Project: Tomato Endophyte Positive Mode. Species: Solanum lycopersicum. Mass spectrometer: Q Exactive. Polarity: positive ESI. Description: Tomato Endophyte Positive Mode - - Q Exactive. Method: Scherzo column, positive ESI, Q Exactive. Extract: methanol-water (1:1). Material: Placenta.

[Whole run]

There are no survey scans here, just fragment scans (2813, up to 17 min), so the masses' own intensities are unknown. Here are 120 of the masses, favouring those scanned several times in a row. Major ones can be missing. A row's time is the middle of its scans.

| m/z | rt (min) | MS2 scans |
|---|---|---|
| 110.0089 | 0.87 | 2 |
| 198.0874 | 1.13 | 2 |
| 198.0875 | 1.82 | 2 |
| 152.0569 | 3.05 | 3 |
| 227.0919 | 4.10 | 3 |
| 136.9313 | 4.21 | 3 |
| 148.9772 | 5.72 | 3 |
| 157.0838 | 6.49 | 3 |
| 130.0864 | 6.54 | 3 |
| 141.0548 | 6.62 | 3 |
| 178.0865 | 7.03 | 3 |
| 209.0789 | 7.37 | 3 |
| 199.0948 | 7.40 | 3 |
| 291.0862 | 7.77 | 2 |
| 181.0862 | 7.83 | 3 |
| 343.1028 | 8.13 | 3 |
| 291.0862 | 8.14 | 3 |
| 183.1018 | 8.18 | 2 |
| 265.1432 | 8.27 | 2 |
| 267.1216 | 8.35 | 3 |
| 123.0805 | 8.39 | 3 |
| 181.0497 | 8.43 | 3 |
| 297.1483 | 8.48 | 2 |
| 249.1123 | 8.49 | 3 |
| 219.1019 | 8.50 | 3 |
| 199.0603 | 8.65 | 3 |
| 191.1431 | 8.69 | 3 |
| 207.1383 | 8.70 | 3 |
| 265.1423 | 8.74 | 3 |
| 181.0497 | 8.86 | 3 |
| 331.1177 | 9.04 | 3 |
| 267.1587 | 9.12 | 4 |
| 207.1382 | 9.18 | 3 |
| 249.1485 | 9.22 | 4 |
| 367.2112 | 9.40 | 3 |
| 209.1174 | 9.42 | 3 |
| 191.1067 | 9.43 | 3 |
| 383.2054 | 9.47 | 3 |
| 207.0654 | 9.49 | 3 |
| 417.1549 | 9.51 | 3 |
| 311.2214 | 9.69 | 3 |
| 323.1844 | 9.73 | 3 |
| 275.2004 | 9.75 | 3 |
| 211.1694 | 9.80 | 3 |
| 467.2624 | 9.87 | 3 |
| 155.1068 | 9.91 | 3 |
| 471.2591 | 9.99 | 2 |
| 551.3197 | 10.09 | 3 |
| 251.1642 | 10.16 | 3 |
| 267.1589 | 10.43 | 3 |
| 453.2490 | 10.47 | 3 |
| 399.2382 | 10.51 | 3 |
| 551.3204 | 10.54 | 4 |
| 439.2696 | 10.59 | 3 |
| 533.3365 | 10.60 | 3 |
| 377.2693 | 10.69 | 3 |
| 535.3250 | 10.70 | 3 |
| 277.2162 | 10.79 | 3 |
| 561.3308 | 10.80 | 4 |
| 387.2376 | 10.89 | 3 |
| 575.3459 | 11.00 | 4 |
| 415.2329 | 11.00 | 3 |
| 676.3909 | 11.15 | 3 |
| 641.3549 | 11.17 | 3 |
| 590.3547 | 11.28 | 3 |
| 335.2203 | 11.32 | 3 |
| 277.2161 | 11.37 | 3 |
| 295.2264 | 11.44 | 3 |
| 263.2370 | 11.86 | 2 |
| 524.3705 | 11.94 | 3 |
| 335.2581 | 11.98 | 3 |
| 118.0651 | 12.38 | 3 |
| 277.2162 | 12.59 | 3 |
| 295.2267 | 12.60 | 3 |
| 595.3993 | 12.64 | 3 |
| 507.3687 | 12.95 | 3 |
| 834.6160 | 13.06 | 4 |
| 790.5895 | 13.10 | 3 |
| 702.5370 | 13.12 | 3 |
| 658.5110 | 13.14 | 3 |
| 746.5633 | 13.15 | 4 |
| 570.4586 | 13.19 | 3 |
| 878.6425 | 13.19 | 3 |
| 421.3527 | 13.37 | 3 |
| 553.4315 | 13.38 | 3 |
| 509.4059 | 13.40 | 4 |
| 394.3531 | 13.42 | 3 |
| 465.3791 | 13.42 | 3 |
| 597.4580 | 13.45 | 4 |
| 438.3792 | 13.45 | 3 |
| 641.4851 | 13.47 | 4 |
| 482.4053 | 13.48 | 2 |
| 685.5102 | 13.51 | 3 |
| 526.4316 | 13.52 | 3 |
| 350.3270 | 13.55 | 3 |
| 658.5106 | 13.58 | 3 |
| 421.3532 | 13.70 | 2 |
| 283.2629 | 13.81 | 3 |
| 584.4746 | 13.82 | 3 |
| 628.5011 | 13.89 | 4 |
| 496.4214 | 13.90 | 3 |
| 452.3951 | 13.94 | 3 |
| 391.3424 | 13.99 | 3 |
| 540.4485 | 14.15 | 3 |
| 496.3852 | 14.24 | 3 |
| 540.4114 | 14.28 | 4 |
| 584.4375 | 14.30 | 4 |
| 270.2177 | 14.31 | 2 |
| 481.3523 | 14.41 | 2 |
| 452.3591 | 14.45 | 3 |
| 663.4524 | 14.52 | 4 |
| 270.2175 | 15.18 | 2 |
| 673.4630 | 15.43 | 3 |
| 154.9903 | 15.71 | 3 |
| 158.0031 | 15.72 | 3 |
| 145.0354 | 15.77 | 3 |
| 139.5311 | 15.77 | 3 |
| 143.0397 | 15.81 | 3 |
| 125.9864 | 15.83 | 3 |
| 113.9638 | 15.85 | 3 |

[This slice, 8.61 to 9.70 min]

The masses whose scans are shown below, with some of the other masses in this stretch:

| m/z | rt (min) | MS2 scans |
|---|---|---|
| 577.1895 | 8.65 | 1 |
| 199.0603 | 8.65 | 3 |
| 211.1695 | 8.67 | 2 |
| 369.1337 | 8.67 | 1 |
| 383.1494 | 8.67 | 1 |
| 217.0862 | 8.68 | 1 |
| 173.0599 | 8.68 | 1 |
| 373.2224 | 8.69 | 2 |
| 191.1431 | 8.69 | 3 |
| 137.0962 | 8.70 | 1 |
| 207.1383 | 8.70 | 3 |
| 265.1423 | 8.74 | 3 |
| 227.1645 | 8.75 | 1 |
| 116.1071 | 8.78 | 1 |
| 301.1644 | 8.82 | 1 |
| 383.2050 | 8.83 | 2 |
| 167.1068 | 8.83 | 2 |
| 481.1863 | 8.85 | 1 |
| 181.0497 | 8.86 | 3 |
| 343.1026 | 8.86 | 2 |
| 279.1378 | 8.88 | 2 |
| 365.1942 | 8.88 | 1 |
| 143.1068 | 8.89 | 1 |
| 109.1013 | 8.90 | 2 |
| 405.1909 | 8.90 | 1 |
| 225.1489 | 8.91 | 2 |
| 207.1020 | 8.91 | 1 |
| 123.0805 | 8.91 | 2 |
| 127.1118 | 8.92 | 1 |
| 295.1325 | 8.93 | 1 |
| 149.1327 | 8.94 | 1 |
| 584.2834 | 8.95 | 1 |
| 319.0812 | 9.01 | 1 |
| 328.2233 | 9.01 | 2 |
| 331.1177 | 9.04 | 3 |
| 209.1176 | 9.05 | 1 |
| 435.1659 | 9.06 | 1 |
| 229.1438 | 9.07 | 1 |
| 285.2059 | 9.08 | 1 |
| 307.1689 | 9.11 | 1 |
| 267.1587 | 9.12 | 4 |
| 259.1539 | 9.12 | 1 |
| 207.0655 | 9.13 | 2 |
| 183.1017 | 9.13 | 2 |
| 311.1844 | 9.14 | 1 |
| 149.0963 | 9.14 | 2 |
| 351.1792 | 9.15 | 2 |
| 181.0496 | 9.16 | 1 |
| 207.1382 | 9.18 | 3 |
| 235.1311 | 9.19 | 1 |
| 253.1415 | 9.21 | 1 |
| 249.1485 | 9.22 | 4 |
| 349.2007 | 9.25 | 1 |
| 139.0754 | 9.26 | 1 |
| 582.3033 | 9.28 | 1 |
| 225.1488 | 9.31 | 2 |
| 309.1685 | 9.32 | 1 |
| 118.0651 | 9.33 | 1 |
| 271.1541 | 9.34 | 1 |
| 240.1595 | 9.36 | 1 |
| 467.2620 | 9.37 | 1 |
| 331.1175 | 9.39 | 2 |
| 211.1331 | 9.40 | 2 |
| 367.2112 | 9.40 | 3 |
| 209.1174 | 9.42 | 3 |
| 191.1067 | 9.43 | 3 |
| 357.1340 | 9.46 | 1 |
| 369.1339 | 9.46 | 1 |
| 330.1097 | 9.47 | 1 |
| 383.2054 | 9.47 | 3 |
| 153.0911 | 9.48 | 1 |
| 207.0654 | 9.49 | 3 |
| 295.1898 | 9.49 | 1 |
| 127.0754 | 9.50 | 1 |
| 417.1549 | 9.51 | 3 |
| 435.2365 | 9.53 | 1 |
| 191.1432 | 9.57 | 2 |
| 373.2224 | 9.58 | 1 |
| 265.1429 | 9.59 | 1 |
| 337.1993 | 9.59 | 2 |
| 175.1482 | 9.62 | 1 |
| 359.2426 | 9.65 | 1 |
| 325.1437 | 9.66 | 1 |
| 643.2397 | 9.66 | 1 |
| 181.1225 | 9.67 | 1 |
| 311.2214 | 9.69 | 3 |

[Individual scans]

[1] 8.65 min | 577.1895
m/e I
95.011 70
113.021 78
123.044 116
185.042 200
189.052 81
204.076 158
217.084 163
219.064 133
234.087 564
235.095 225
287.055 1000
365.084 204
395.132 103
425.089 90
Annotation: C26H34NaO13+; most likely C26H34O13 as [M+Na]+. No structure assigned. (p = 0.99).
Chance of each structure for C26H34O13 [M+Na]+: 0.10 COc1cc(C(=O)OCC2OC(Oc3c(OC)cc(CCCO)cc3OC)C(O)C(O)C2O)cc(OC)c1O (in silico); 0.90 none of these
Annotated peaks: m/z 95.011 C3H4NaO2+; m/z 113.021 C3H6NaO3+; m/z 123.044 C7H7O2+; m/z 185.042 C6H10NaO5+; m/z 189.052 C9H10NaO3+; m/z 204.076 C10H13NaO3+•; m/z 217.084 C11H14NaO3+; m/z 219.064 C10H12NaO4+; m/z 234.087 C11H15NaO4+•; m/z 235.095 C11H16NaO4+; m/z 287.055 C15H11O6+; m/z 365.084 C15H18NaO9+; m/z 395.132 C17H24NaO9+ loss of C9H10O4

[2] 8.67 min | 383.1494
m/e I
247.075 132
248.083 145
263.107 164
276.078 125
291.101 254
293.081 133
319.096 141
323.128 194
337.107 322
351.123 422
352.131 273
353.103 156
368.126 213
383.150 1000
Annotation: Composition C22H23O6+; not identified further. (p = 1.00).
Annotated peaks: m/z 247.075 C17H11O2+ loss of C5H12O4; m/z 248.083 C17H12O2+•; m/z 263.107 C18H15O2+ loss of C4H8O4; m/z 276.078 C18H12O3+•; m/z 291.101 C19H15O3+ loss of C3H8O3; m/z 293.081 C18H13O4+ loss of C4H10O2; m/z 319.096 C20H15O4+; m/z 323.128 C20H19O4+ loss of C2H4O2; m/z 337.107 C20H17O5+ loss of C2H6O; m/z 351.123 C21H19O5+ loss of CH4O; m/z 352.131 C21H20O5+•; m/z 353.103 C20H17O6+ loss of C2H6; m/z 368.126 C21H20O6+•; m/z 383.150 precursor

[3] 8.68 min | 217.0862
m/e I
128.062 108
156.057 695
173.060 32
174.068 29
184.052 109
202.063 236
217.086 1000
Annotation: Composition C13H13O3+; not identified further. (p = 1.00).
Annotated peaks: m/z 128.062 C10H8+•; m/z 156.057 C11H8O+•; m/z 173.060 C11H9O2+ loss of C2H4O; m/z 184.052 C12H8O2+•; m/z 202.063 C12H10O3+•; m/z 217.086 precursor

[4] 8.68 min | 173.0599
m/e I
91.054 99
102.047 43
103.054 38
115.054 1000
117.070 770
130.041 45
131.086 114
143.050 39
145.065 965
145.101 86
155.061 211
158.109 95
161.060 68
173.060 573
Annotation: Composition C11H9O2+; not identified further. (p = 1.00).
Annotated peaks: m/z 91.054 C7H7+ loss of C4H2O2; m/z 115.054 C9H7+ loss of C2H2O2; m/z 117.070 C9H9+ loss of C2O2; m/z 145.065 C10H9O+ loss of CO; m/z 173.060 precursor

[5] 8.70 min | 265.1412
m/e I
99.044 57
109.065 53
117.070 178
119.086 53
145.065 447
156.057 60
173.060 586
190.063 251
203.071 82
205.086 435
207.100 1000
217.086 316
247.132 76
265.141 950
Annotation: Composition C13H22NaO4+; not identified further. Another ion of the same compound would help confirm this. (p = 0.96).
Annotated peaks: m/z 99.044 C5H7O2+ loss of C8H15NaO2; m/z 109.065 C7H9O+ loss of C6H13NaO3; m/z 117.070 C9H9+; m/z 119.086 C9H11+; m/z 145.065 C10H9O+; m/z 207.100 C10H16NaO3+ loss of C3H6O; m/z 265.141 precursor

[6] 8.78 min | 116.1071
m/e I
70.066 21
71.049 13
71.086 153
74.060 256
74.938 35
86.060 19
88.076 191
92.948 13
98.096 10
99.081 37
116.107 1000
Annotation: Composition C6H14NO+; not identified further. (p = 1.00). Likely class: Fatty Acyls.
Annotated peaks: m/z 70.066 C4H8N+ loss of C2H6O; m/z 71.049 C4H7O+ loss of C2H7N; m/z 71.086 C5H11+ loss of CH3NO; m/z 74.060 C3H8NO+ loss of C3H6; m/z 86.060 C4H8NO+ loss of C2H6; m/z 88.076 C4H10NO+ loss of C2H4; m/z 99.081 C6H11O+ loss of NH3; m/z 116.107 precursor

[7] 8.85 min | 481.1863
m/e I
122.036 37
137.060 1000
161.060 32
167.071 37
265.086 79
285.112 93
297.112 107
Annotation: Composition C27H29O8+; not identified further. (p = 0.95).
Annotated peaks: m/z 137.060 C8H9O2+; m/z 265.086 C17H13O3+; m/z 285.112 C17H17O4+ loss of C10H12O4; m/z 297.112 C18H17O4+ loss of C9H12O4

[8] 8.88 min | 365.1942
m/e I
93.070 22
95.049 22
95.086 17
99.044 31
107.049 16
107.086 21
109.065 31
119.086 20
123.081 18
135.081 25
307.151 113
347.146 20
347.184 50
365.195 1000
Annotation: Best ion formula, uncertain: C18H30NaO6+. (p = 0.76).
Annotated peaks: m/z 93.070 C7H9+; m/z 95.049 C6H7O+; m/z 95.086 C7H11+; m/z 99.044 C5H7O2+; m/z 107.049 C7H7O+; m/z 107.086 C8H11+; m/z 109.065 C7H9O+; m/z 119.086 C9H11+; m/z 123.081 C8H11O+; m/z 135.081 C9H11O+; m/z 307.151 C15H24NaO5+ loss of C3H6O; m/z 347.184 C18H28NaO5+ loss of H2O; m/z 365.195 precursor

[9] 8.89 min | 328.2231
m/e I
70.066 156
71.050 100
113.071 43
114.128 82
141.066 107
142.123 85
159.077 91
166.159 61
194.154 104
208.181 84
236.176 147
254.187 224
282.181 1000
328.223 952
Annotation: C16H30N3O4+; most likely C16H29N3O4 as [M+H]+. No structure assigned. (p = 0.80).
Annotated peaks: m/z 70.066 C4H8N+; m/z 71.050 C4H7O+; m/z 113.071 C5H9N2O+; m/z 114.128 C7H16N+; m/z 141.066 C6H9N2O2+ loss of C10H21NO2; m/z 142.123 C8H16NO+ loss of C8H14N2O3; m/z 159.077 C6H11N2O3+ loss of C10H19NO; m/z 166.159 C11H20N+ loss of C5H10N2O4; m/z 194.154 C12H20NO+ loss of C4H10N2O3; m/z 208.181 C12H22N3+ loss of C4H8O4; m/z 236.176 C13H22N3O+ loss of C3H8O3; m/z 254.187 C13H24N3O2+ loss of C3H6O2; m/z 282.181 C14H24N3O3+ loss of C2H6O; m/z 328.223 precursor

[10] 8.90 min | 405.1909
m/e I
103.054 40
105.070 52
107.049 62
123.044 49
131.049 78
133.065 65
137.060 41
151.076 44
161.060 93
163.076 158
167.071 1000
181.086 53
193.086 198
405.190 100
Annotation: Composition C22H29O7+; not identified further. (p = 1.00).
Annotated peaks: m/z 105.070 C8H9+; m/z 107.049 C7H7O+; m/z 123.044 C7H7O2+; m/z 131.049 C9H7O+; m/z 133.065 C9H9O+; m/z 137.060 C8H9O2+; m/z 151.076 C9H11O2+; m/z 161.060 C10H9O2+; m/z 163.076 C10H11O2+; m/z 167.071 C9H11O3+; m/z 181.086 C10H13O3+; m/z 193.086 C11H13O3+; m/z 405.190 precursor

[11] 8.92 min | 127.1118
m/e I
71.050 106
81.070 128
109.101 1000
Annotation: Composition C8H15O+; not identified further. (p = 0.99).
Annotated peaks: m/z 71.050 C4H7O+ loss of C4H8; m/z 81.070 C6H9+ loss of C2H6O; m/z 109.101 C8H13+ loss of H2O

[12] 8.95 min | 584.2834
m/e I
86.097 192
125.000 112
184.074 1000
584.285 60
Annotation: Low-mass fragments fit 86.097 C5H12N+. Tentative formulas, best first: C30H43NNaO9+, score 0.51. Top candidate: [M+Na]+ of C30H43NO9. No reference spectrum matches.

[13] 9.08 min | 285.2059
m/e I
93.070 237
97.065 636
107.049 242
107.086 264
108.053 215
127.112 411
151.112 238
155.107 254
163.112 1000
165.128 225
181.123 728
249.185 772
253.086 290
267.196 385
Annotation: Composition C16H29O4+; not identified further. (p = 0.93).
Annotated peaks: m/z 93.070 C7H9+ loss of C9H20O4; m/z 97.065 C6H9O+ loss of C10H20O3; m/z 107.049 C7H7O+; m/z 107.086 C8H11+ loss of C8H18O4; m/z 127.112 C8H15O+ loss of C8H14O3; m/z 151.112 C10H15O+ loss of C6H14O3; m/z 155.107 C9H15O2+ loss of C7H14O2; m/z 165.128 C11H17O+ loss of C5H12O3; m/z 181.123 C11H17O2+ loss of C5H12O2; m/z 249.185 C16H25O2+ loss of 2 H2O; m/z 267.196 C16H27O3+ loss of H2O

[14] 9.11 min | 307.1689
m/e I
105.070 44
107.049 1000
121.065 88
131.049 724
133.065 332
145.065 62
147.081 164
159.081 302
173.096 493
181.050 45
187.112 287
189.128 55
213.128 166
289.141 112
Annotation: Composition C21H23O2+; not identified further. (p = 0.98).
Annotated peaks: m/z 105.070 C8H9+; m/z 107.049 C7H7O+; m/z 121.065 C8H9O+ loss of C13H14O; m/z 131.049 C9H7O+ loss of C12H16O; m/z 133.065 C9H9O+ loss of C12H14O; m/z 145.065 C10H9O+ loss of C11H14O; m/z 147.081 C10H11O+ loss of C11H12O; m/z 159.081 C11H11O+ loss of C10H12O; m/z 173.096 C12H13O+ loss of C9H10O; m/z 187.112 C13H15O+ loss of C8H8O; m/z 189.128 C13H17O+ loss of C8H6O; m/z 213.128 C15H17O+ loss of C6H6O

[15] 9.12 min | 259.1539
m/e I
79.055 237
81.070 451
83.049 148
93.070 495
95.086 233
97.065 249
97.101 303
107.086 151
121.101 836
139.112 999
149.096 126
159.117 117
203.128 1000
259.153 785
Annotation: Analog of 10-Methoxy-10-oxodecanoic acid (COC(=O)CCCCCCCCC(=O)O); mass difference +42.0106, +C2H2O. That gives C13H22O5 ([M+H]+). The formula is firmer than the structure.
Annotated peaks: m/z 79.055 C6H7+ loss of C7H16O5; m/z 81.070 C6H9+ loss of C7H14O5; m/z 83.049 C5H7O+ loss of C8H16O4; m/z 93.070 C7H9+ loss of C6H14O5; m/z 95.086 C7H11+ loss of C6H12O5; m/z 97.065 C6H9O+ loss of C7H14O4; m/z 97.101 C7H13+ loss of C6H10O5; m/z 107.086 C8H11+ loss of C5H12O5; m/z 121.101 C9H13+ loss of C4H10O5; m/z 139.112 C9H15O+ loss of C4H8O4; m/z 149.096 C10H13O+; m/z 203.128 C10H19O4+ loss of C3H4O; m/z 259.153 precursor

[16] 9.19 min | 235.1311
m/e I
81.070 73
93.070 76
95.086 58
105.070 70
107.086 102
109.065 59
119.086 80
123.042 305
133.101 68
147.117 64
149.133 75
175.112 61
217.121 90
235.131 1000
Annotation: Composition C12H20NaO3+; not identified further. Another ion of the same compound would help confirm this. (p = 0.94).
Annotated peaks: m/z 81.070 C6H9+ loss of C6H11NaO3; m/z 93.070 C7H9+ loss of C5H11NaO3; m/z 95.086 C7H11+ loss of C5H9NaO3; m/z 105.070 C8H9+; m/z 107.086 C8H11+ loss of C4H9NaO3; m/z 109.065 C7H9O+ loss of C5H11NaO2; m/z 119.086 C9H11+; m/z 123.042 C5H8NaO2+ loss of C7H12O; m/z 133.101 C10H13+; m/z 147.117 C11H15+; m/z 149.133 C11H17+ loss of CH3NaO3; m/z 175.112 C12H15O+; m/z 235.131 precursor

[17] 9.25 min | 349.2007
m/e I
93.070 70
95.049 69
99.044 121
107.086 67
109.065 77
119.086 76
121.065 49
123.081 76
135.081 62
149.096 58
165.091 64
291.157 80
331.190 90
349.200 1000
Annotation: Composition C20H29O5+; not identified further. (p = 0.99).
Annotated peaks: m/z 93.070 C7H9+; m/z 95.049 C6H7O+; m/z 99.044 C5H7O2+; m/z 107.086 C8H11+; m/z 109.065 C7H9O+; m/z 119.086 C9H11+; m/z 121.065 C8H9O+; m/z 123.081 C8H11O+; m/z 135.081 C9H11O+; m/z 149.096 C10H13O+; m/z 165.091 C10H13O2+ loss of C10H16O3; m/z 331.190 C20H27O4+ loss of H2O; m/z 349.200 precursor

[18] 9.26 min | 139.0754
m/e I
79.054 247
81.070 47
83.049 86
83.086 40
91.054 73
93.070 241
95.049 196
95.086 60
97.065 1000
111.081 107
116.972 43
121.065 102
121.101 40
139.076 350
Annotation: Composition C8H11O2+; not identified further. (p = 1.00).
Annotated peaks: m/z 79.054 C6H7+ loss of C2H4O2; m/z 81.070 C6H9+ loss of C2H2O2; m/z 83.049 C5H7O+ loss of C3H4O; m/z 91.054 C7H7+ loss of CH4O2; m/z 93.070 C7H9+ loss of CH2O2; m/z 95.049 C6H7O+ loss of C2H4O; m/z 95.086 C7H11+ loss of CO2; m/z 97.065 C6H9O+ loss of C2H2O; m/z 111.081 C7H11O+ loss of CO; m/z 121.065 C8H9O+ loss of H2O; m/z 139.076 precursor

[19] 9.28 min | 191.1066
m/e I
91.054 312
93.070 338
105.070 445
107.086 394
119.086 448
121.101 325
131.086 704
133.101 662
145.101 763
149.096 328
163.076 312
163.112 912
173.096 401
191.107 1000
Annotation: Composition C12H15O2+; not identified further. (p = 1.00).
Annotated peaks: m/z 91.054 C7H7+ loss of C5H8O2; m/z 93.070 C7H9+ loss of C5H6O2; m/z 105.070 C8H9+ loss of C4H6O2; m/z 107.086 C8H11+ loss of C4H4O2; m/z 119.086 C9H11+ loss of C3H4O2; m/z 121.101 C9H13+ loss of C3H2O2; m/z 131.086 C10H11+ loss of C2H4O2; m/z 133.101 C10H13+ loss of C2H2O2; m/z 145.101 C11H13+ loss of CH2O2; m/z 149.096 C10H13O+ loss of C2H2O; m/z 163.076 C10H11O2+ loss of C2H4; m/z 163.112 C11H15O+ loss of CO; m/z 173.096 C12H13O+ loss of H2O; m/z 191.107 precursor

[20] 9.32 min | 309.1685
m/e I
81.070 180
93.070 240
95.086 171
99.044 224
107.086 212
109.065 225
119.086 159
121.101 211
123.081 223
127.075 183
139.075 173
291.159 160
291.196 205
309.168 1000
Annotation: Best ion formula, uncertain: C15H26NaO5+. A better scan would help confirm this. (p = 0.63).
Annotated peaks: m/z 81.070 C6H9+; m/z 93.070 C7H9+; m/z 95.086 C7H11+; m/z 99.044 C5H7O2+; m/z 107.086 C8H11+; m/z 109.065 C7H9O+; m/z 119.086 C9H11+; m/z 121.101 C9H13+ loss of C6H13NaO5; m/z 123.081 C8H11O+ loss of C7H15NaO4; m/z 127.075 C7H11O2+ loss of C8H15NaO3; m/z 139.075 C8H11O2+ loss of C7H15NaO3; m/z 309.168 precursor

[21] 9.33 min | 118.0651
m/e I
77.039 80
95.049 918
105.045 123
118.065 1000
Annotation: Best ion formula, uncertain: C8H8N+.

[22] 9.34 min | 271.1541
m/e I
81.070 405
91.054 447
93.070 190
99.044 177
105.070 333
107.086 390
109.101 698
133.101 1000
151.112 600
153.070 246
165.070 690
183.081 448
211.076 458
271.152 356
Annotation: Composition C14H23O5+; not identified further. (p = 0.93).
Annotated peaks: m/z 81.070 C6H9+ loss of C8H14O5; m/z 91.054 C7H7+ loss of C7H16O5; m/z 93.070 C7H9+ loss of C7H14O5; m/z 99.044 C5H7O2+ loss of C9H16O3; m/z 105.070 C8H9+ loss of C6H14O5; m/z 107.086 C8H11+ loss of C6H12O5; m/z 109.101 C8H13+ loss of C6H10O5; m/z 133.101 C10H13+ loss of C4H10O5; m/z 151.112 C10H15O+ loss of C4H8O4; m/z 153.070 C12H9+; m/z 183.081 C13H11O+; m/z 271.152 precursor

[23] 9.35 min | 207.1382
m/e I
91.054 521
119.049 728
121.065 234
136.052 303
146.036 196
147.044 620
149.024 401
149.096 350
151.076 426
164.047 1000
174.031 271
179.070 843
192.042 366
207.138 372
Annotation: Composition C13H19O2+; not identified further. (p = 0.99).
Annotated peaks: m/z 91.054 C7H7+ loss of C6H12O2; m/z 119.049 C8H7O+ loss of C5H12O; m/z 121.065 C8H9O+ loss of C5H10O; m/z 136.052 C8H8O2+•; m/z 149.096 C10H13O+ loss of C3H6O; m/z 151.076 C9H11O2+ loss of C4H8; m/z 207.138 precursor

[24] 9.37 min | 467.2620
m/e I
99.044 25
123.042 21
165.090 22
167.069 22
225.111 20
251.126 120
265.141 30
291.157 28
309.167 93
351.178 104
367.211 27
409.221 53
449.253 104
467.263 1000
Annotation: C23H40NaO8+; most likely C23H40O8 as [M+Na]+. No structure assigned. A better scan would help confirm this. (p = 0.72).
Annotated peaks: m/z 99.044 C5H7O2+; m/z 123.042 C5H8NaO2+; m/z 165.090 C8H14NaO2+; m/z 167.069 C7H12NaO3+; m/z 225.111 C10H18NaO4+; m/z 251.126 C12H20NaO4+; m/z 265.141 C13H22NaO4+; m/z 291.157 C15H24NaO4+ loss of C8H16O4; m/z 309.167 C15H26NaO5+ loss of C8H14O3; m/z 351.178 C17H28NaO6+ loss of C6H12O2; m/z 449.253 C23H38NaO7+ loss of H2O; m/z 467.263 precursor

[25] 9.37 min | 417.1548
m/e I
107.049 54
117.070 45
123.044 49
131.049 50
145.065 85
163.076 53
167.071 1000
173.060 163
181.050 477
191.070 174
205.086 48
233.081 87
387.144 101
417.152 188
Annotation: Tentatively Ciwujiatone, COc1cc(C(=O)C2COC(c3cc(OC)c(O)c(OC)c3)C2CO)cc(OC)c1O (C22H26O9, [M+H-H2O]+). (p = 0.57).
Chance of each structure for C22H26O9 [M+H-H2O]+: 0.57 Ciwujiatone, COc1cc(C(=O)C2COC(c3cc(OC)c(O)c(OC)c3)C2CO)cc(OC)c1O; 0.03 COc1cc(C2OCC3C2COC3(O)c2cc(OC)c(O)c(OC)c2)cc(OC)c1O (in silico); 0.40 none of these
Annotated peaks: m/z 107.049 C7H7O+; m/z 117.070 C9H9+; m/z 123.044 C7H7O2+; m/z 131.049 C9H7O+; m/z 145.065 C10H9O+; m/z 163.076 C10H11O2+; m/z 167.071 C9H11O3+; m/z 173.060 C11H9O2+; m/z 181.050 C9H9O4+; m/z 191.070 C11H11O3+; m/z 205.086 C12H13O3+; m/z 233.081 C13H13O4+ loss of C9H12O4; m/z 387.144 C21H23O7+ loss of CH2O; m/z 417.152 precursor

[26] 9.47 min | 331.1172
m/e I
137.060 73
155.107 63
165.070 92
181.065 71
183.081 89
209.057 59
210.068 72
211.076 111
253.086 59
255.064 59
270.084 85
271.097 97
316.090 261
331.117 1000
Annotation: C18H19O6+; most likely C18H18O6 as [M+H]+. No structure assigned. A better scan would help confirm this. (p = 0.78).
Annotated peaks: m/z 137.060 C8H9O2+ loss of C10H10O4; m/z 165.070 C13H9+ loss of C5H10O6; m/z 181.065 C13H9O+ loss of C5H10O5; m/z 183.081 C13H11O+ loss of C5H8O5; m/z 210.068 C14H10O2+•; m/z 211.076 C14H11O2+ loss of C4H8O4; m/z 253.086 C16H13O3+ loss of C2H6O3; m/z 271.097 C16H15O4+ loss of C2H4O2; m/z 331.117 precursor

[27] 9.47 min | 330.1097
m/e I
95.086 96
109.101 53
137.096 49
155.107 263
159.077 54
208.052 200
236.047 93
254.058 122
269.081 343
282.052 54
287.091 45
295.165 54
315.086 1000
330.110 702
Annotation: Low-mass fragments fit 159.077 C6H11N2O3+, 155.107 C9H15O2+, 109.101 C8H13+, 95.086 C7H11+. Tentative formulas, best first: C14H21NO6P+, score 0.39; C16H16N3O5+, score 0.10. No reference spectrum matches.

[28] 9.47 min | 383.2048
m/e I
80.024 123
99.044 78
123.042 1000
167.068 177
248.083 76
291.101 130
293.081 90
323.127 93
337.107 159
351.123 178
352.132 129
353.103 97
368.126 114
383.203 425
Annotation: C18H32NaO7+; most likely C18H32O7 as [M+Na]+. No structure assigned. A better scan would help confirm this. (p = 0.73).
Annotated peaks: m/z 99.044 C5H7O2+; m/z 123.042 C5H8NaO2+; m/z 167.068 C7H12NaO3+; m/z 383.203 precursor

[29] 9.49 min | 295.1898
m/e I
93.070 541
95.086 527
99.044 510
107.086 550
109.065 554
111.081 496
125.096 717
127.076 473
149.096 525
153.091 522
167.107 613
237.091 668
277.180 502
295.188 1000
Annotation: Losses from the precursor: H2O to 277.180. Low-mass fragments fit 149.096 C10H13O+, 127.076 C7H11O2+, 125.096 C8H13O+, 111.081 C7H11O+, 109.065 C7H9O+, 107.086 C8H11+, 99.044 C5H7O2+, 95.086 C7H11+, 93.070 C7H9+. No formula scored well. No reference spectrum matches.

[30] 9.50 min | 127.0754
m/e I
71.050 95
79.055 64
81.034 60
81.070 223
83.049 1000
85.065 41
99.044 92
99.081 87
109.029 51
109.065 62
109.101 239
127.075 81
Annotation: Composition C7H11O2+; not identified further. (p = 1.00).
Annotated peaks: m/z 71.050 C4H7O+ loss of C3H4O; m/z 79.055 C6H7+ loss of CH4O2; m/z 81.034 C5H5O+ loss of C2H6O; m/z 81.070 C6H9+ loss of CH2O2; m/z 83.049 C5H7O+ loss of C2H4O; m/z 85.065 C5H9O+ loss of C2H2O; m/z 99.044 C5H7O2+ loss of C2H4; m/z 99.081 C6H11O+ loss of CO; m/z 109.065 C7H9O+ loss of H2O; m/z 127.075 precursor

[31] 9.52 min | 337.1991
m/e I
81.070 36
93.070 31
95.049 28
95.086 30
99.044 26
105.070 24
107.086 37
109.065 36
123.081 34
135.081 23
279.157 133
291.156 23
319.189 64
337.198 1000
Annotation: Losses from the precursor: H2O to 319.189, C2H6O to 291.156. Tentative formulas, best first: C17H30NaO5+, score 0.52. Top candidate: [M+Na]+ of C17H30O5. If C17H30NaO5+: fragment formulas: 319.189 C17H28NaO4+, 291.156 C15H24NaO4+, 279.157 C14H24NaO4+, 135.081 C9H11O+, 123.081 C8H11O+, 109.065 C7H9O+, 107.086 C8H11+, 105.070 C8H9+, 99.044 C5H7O2+, 95.086 C7H11+, 95.049 C6H7O+, 93.070 C7H9+, 81.070 C6H9+. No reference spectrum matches.

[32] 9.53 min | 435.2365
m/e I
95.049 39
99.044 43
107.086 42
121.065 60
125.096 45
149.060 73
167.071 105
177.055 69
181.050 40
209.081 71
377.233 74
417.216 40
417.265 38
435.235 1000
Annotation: Best ion formula, uncertain: C22H36NaO7+. (p = 0.56).
Annotated peaks: m/z 95.049 C6H7O+; m/z 99.044 C5H7O2+; m/z 107.086 C8H11+; m/z 121.065 C8H9O+; m/z 125.096 C8H13O+; m/z 149.060 C9H9O2+; m/z 167.071 C9H11O3+; m/z 177.055 C10H9O3+; m/z 181.050 C9H9O4+; m/z 209.081 C11H13O4+; m/z 377.233 C22H33O5+; m/z 435.235 precursor

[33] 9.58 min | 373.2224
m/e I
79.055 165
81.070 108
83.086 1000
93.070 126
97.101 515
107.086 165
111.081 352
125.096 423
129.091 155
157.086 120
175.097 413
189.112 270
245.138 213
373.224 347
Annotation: Best ion formula, uncertain: C19H33O7+. (p = 0.88).
Annotated peaks: m/z 79.055 C6H7+; m/z 81.070 C6H9+; m/z 83.086 C6H11+; m/z 93.070 C7H9+; m/z 97.101 C7H13+; m/z 107.086 C8H11+; m/z 111.081 C7H11O+; m/z 125.096 C8H13O+; m/z 129.091 C7H13O2+; m/z 157.086 C8H13O3+; m/z 175.097 C8H15O4+ loss of C11H18O3; m/z 189.112 C9H17O4+ loss of C10H16O3; m/z 245.138 C12H21O5+ loss of C7H12O2; m/z 373.224 precursor

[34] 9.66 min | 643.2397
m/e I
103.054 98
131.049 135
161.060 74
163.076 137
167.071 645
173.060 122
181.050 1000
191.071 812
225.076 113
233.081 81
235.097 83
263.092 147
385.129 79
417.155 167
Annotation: HDPP-syringaresinol, C33H38O13, [M+H]+, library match (level 2). SMILES COc1cc(C(=O)C(CO)Oc2c(OC)cc(C3OCC4C(c5cc(OC)c(O)c(OC)c5)OCC34)cc2OC)cc(OC)c1O.
Annotated peaks: m/z 103.054 C8H7+; m/z 131.049 C9H7O+; m/z 161.060 C10H9O2+; m/z 163.076 C10H11O2+; m/z 167.071 C9H11O3+; m/z 173.060 C11H9O2+; m/z 181.050 C9H9O4+ from *C(=O)c1cc(OC)c(O)c(OC)c1; m/z 191.071 C11H11O3+; m/z 225.076 C11H13O5+ from *C(CO)C(=O)c1cc(OC)c(O)c(OC)c1; m/z 233.081 C13H13O4+; m/z 235.097 C13H15O4+; m/z 263.092 C14H15O5+; m/z 385.129 C21H21O7+; m/z 417.155 C22H25O8+

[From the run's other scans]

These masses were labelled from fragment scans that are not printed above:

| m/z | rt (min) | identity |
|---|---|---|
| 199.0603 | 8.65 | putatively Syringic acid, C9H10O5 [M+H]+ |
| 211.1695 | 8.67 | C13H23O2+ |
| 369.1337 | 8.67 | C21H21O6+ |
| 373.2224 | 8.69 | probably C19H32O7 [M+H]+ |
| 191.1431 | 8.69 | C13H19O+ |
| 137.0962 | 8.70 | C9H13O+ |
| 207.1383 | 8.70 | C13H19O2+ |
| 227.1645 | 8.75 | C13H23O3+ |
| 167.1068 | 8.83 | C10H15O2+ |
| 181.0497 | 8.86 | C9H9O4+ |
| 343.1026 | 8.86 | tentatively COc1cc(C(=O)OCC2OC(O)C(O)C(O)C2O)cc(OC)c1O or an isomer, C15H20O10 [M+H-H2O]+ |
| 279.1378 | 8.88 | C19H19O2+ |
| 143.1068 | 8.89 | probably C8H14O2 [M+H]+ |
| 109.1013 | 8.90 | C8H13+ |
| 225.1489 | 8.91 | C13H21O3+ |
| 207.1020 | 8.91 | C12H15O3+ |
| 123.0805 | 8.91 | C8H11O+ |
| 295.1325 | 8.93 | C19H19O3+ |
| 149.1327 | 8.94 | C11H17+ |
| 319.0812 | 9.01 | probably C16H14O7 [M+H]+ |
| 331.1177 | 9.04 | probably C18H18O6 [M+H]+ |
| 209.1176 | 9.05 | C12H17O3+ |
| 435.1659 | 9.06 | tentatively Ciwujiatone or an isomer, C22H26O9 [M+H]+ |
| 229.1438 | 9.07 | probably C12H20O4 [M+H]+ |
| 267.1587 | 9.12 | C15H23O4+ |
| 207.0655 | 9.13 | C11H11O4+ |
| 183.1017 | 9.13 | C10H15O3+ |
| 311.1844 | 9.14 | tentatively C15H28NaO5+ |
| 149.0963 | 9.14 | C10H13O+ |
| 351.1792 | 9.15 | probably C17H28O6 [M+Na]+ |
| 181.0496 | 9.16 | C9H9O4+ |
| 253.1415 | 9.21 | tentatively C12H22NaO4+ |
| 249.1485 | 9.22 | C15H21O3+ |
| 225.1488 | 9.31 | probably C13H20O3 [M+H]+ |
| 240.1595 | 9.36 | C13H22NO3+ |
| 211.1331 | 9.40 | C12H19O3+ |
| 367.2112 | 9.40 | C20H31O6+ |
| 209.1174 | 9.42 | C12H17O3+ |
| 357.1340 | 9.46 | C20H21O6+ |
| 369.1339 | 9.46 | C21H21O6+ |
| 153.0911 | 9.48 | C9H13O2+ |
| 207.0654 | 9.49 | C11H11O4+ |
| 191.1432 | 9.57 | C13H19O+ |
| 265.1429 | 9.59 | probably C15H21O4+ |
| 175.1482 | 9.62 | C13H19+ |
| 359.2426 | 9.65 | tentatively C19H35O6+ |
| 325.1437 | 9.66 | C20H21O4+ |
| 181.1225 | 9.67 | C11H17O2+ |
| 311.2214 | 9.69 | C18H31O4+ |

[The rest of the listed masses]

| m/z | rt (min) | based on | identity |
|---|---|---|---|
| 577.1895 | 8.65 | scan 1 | probably C26H34O13 [M+Na]+ |
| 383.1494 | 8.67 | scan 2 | C22H23O6+ |
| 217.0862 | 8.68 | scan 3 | C13H13O3+ |
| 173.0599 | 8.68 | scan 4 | C11H9O2+ |
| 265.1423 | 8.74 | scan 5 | probably C13H22NaO4+ |
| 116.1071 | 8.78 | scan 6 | C6H14NO+ |
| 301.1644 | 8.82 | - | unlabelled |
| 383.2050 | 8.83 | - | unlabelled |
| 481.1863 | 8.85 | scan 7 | C27H29O8+ |
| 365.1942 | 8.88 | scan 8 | tentatively C18H30NaO6+ |
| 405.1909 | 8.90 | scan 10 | C22H29O7+ |
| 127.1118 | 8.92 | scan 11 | C8H15O+ |
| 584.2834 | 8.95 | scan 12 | unlabelled |
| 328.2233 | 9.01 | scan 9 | probably C16H29N3O4 [M+H]+ |
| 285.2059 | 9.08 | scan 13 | C16H29O4+ |
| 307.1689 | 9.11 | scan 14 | C21H23O2+ |
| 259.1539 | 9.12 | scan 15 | probably C13H22O5 [M+H]+ |
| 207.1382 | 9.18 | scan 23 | C13H19O2+ |
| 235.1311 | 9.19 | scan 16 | probably C12H20NaO3+ |
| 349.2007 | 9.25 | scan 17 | C20H29O5+ |
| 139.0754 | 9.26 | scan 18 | C8H11O2+ |
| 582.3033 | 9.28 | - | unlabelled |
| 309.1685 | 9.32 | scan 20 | tentatively C15H26NaO5+ |
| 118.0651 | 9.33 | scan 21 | tentatively C8H8N+ |
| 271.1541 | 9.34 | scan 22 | C14H23O5+ |
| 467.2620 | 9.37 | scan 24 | probably C23H40O8 [M+Na]+ |
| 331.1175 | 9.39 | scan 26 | probably C18H18O6 [M+H]+ |
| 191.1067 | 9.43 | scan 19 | C12H15O2+ |
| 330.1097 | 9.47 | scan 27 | unlabelled |
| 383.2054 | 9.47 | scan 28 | probably C18H32O7 [M+Na]+ |
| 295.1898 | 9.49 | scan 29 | unlabelled |
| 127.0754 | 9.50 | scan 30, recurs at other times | C7H11O2+ (perhaps background, or a peak's tail) |
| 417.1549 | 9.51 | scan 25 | tentatively Ciwujiatone, C22H26O9 [M+H-H2O]+ |
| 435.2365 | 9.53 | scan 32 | tentatively C22H36NaO7+ |
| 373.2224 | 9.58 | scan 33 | tentatively C19H33O7+ |
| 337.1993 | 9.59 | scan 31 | unlabelled |
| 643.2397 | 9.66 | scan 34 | putatively HDPP-syringaresinol, C33H38O13 [M+H]+ |